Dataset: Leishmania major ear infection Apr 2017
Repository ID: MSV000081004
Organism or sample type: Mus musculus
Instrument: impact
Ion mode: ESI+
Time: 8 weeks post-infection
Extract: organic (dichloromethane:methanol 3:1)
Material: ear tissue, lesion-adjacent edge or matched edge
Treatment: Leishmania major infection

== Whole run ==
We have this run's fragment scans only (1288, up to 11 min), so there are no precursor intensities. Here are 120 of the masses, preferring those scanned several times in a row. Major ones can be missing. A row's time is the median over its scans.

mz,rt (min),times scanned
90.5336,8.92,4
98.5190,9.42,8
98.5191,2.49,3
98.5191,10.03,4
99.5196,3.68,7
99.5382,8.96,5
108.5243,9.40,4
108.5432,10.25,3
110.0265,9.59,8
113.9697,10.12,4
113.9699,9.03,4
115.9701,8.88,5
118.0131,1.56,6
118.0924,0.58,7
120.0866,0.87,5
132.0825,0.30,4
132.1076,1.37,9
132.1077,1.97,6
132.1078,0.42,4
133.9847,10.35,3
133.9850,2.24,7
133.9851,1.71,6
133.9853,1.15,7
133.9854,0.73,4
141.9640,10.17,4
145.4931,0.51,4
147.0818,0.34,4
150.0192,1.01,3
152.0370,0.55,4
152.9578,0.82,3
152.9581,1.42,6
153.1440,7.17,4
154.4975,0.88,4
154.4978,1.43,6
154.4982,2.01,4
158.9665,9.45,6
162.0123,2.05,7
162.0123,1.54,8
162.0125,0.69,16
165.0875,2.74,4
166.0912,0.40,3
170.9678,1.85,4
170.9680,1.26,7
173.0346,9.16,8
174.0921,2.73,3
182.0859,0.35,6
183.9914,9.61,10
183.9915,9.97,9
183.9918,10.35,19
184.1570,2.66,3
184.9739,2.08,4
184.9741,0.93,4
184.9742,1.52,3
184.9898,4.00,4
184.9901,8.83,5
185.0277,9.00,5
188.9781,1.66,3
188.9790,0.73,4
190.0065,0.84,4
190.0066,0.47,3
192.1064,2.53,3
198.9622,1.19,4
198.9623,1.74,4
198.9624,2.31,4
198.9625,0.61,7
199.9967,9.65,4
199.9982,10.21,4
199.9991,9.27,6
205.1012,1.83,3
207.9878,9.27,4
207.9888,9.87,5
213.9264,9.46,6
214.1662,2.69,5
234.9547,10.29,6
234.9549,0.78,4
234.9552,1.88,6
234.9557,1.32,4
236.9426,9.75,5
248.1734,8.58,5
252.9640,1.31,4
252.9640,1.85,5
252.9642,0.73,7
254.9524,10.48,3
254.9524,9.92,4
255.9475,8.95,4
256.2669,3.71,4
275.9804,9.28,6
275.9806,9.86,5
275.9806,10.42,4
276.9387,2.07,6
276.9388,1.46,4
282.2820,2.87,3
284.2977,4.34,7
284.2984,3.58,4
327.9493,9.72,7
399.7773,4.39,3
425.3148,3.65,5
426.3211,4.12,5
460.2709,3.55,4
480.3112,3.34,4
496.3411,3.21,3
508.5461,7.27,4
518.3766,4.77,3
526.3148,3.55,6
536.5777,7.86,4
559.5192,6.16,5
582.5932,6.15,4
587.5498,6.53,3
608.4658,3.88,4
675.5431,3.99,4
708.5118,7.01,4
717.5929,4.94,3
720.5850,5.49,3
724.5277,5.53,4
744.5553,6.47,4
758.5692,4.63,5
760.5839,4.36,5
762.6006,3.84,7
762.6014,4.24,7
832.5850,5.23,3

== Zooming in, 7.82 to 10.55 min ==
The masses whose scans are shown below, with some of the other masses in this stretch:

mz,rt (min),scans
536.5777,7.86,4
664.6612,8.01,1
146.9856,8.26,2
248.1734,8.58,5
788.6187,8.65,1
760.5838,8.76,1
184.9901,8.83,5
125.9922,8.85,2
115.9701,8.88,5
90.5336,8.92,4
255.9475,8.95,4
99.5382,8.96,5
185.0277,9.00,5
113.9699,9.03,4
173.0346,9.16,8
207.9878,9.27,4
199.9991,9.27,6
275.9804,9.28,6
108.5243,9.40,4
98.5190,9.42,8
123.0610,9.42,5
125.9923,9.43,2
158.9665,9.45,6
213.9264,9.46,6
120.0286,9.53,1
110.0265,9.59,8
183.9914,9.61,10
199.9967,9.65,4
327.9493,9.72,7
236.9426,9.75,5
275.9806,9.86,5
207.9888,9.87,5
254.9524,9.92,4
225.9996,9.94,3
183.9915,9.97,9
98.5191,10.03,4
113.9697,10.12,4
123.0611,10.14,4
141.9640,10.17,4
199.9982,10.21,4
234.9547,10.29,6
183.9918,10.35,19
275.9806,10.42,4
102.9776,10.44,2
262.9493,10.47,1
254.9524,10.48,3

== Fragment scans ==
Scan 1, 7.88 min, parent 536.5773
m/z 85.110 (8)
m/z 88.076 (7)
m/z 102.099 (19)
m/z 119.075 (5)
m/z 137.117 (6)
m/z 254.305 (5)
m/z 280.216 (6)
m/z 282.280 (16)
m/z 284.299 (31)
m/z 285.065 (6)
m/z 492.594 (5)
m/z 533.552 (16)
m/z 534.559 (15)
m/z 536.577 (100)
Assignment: Ion formula probably C36H74NO+.

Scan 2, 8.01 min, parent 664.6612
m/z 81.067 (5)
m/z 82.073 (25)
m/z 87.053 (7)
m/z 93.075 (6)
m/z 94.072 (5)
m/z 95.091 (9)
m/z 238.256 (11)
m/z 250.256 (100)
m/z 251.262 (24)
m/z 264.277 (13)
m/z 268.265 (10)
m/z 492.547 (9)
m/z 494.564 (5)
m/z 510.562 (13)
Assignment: Ranked ion formulas (unconfirmed): C43H86NO3+ 0.65. The first would be C43H85NO3 as [M+H]+. If C43H86NO3+: peaks explained: 510.562 C34H72NO+, 268.265 C17H34NO+, 250.256 C17H32N+, 238.256 C16H32N+. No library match.

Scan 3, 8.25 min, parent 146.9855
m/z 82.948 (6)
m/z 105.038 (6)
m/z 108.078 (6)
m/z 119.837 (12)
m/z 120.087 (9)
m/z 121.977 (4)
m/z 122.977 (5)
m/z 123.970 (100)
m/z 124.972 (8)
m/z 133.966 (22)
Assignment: Likely inorganic or metal-containing ion. A better scan would help confirm this. Estimated probability 0.59.

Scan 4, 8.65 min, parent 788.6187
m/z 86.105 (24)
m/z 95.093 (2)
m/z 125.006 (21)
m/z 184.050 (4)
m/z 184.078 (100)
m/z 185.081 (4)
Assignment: Probably PC 36:1, C44H86NO8P, as [M+H]+. Estimated probability 0.86.
Peak assignments: 184.078 C12H10NO+

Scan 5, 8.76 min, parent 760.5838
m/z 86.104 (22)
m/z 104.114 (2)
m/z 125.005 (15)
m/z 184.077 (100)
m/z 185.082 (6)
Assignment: Ion C42H83NO8P+, likely [M+H]+ of C42H82NO8P; structure open. Estimated probability 0.86. Class: Glycerophospholipids. A better scan would help confirm this.
Peak assignments: 184.077 C12H10NO+

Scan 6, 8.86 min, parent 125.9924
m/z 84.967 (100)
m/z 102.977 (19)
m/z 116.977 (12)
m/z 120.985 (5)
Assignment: Likely inorganic or metal-containing ion. Estimated probability 0.80.

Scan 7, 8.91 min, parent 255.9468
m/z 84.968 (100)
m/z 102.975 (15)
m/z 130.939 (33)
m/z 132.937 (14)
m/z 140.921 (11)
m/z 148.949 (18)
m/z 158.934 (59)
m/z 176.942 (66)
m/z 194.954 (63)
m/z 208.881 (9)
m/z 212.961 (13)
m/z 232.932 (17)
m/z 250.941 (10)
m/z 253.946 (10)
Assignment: Likely inorganic or metal-containing ion. Estimated probability 0.80.

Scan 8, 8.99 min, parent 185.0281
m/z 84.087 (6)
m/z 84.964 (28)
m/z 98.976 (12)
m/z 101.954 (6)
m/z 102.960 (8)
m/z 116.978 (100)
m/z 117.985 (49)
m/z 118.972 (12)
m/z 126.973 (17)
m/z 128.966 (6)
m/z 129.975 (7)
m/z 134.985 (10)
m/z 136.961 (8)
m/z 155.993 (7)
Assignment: Likely inorganic or metal-containing ion. A better scan would help confirm this. Estimated probability 0.78.

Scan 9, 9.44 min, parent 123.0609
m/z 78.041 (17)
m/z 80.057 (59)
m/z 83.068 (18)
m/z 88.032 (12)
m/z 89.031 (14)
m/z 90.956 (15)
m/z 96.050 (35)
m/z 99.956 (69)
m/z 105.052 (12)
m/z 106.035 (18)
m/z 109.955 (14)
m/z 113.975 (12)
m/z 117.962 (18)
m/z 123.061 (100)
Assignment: Precursor loses NH3 to 106.035, H2O to 105.052, HCN to 96.050, CH3NO to 78.041. No formula scored well. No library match.

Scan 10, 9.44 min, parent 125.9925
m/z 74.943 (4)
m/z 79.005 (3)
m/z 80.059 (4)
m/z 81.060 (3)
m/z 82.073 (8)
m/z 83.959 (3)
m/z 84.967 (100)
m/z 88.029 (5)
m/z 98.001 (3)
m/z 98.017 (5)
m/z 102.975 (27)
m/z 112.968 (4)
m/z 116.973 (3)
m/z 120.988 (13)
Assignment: Likely inorganic or metal-containing ion. Estimated probability 0.80.

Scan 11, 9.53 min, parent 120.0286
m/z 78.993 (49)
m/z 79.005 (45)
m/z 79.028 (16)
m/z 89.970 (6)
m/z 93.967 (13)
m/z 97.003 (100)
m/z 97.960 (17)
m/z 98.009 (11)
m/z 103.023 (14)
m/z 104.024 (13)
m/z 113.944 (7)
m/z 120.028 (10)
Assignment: Ion formula probably C3H6NO4+. A better scan would help confirm this. Some main peaks are unassigned, so the spectrum may be mixed.

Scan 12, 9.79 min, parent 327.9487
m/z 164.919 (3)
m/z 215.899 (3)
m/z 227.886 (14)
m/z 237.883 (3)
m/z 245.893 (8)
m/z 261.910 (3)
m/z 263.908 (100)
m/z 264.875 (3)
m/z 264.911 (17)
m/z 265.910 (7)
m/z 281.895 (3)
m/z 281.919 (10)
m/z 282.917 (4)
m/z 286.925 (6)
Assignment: Likely inorganic or metal-containing ion. Estimated probability 0.80.

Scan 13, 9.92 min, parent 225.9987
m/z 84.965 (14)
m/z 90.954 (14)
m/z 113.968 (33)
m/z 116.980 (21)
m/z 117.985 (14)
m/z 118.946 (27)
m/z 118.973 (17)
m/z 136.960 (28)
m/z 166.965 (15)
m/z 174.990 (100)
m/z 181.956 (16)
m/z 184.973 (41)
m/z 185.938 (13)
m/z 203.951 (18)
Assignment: Ranked ion formulas (unconfirmed): C9H8NO2S2+ 0.25. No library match.

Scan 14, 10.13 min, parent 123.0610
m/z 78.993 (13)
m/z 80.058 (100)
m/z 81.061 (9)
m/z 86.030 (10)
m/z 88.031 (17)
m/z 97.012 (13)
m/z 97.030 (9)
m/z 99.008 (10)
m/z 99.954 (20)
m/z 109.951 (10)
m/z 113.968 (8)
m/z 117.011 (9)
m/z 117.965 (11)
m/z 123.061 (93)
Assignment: No formula scored well. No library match.

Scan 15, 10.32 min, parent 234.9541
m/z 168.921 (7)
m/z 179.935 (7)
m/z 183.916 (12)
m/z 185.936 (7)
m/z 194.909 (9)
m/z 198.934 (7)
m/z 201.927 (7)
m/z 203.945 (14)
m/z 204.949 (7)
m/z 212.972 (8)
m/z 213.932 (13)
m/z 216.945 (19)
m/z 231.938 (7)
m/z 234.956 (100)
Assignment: Precursor loses H2O to 216.945, 2 H2O to 198.934. No formula scored well. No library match.

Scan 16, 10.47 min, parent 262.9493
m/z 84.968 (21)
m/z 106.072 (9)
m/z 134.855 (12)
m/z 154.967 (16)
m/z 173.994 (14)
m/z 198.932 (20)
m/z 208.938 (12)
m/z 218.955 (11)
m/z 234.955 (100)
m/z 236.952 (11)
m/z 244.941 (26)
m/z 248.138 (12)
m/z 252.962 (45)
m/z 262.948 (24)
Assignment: Precursor loses H2O to 244.941, CO to 234.955. No formula scored well. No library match.

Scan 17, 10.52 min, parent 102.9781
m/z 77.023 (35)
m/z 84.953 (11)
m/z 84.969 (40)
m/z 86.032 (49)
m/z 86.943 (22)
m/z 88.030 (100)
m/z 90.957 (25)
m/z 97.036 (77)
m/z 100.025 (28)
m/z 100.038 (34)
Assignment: Precursor loses H2O to 84.969. No formula scored well. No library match.

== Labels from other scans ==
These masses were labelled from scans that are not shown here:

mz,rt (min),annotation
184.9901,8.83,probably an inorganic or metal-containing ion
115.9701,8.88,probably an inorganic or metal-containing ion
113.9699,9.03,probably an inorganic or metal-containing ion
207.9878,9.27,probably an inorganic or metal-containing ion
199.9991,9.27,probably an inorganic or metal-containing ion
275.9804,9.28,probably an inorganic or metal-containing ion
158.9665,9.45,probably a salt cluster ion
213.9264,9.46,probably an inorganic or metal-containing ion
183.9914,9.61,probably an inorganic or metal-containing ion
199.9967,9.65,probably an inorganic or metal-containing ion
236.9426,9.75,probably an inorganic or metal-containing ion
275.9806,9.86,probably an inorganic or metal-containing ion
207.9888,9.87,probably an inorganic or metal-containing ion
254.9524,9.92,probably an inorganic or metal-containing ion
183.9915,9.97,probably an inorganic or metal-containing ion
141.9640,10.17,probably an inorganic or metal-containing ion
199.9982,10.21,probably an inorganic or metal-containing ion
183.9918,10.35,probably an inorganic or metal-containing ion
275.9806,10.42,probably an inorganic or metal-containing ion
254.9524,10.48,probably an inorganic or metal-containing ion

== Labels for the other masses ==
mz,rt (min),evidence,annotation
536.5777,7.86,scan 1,tentatively C36H74NO+
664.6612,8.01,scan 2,unknown
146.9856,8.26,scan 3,probably an inorganic or metal-containing ion
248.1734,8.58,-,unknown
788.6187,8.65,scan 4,"likely PC 36:1, C44H86NO8P [M+H]+"
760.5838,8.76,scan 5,probably C42H82NO8P [M+H]+
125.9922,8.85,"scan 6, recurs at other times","probably an inorganic or metal-containing ion (perhaps background, or a peak's tail)"
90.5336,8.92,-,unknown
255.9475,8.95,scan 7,probably an inorganic or metal-containing ion
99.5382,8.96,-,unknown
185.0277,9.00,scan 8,probably an inorganic or metal-containing ion
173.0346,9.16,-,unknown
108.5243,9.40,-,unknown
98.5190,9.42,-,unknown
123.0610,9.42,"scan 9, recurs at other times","unknown (perhaps background, or a peak's tail)"
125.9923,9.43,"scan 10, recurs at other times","probably an inorganic or metal-containing ion (perhaps background, or a peak's tail)"
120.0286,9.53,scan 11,tentatively C3H6NO4+ (the spectrum may be mixed)
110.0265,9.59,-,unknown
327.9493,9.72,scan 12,probably an inorganic or metal-containing ion
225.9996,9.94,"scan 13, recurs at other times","unknown (perhaps background, or a peak's tail)"
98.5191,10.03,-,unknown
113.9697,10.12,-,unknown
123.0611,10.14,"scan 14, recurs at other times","unknown (perhaps background, or a peak's tail)"
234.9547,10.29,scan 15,unknown
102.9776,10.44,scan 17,unknown
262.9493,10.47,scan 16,unknown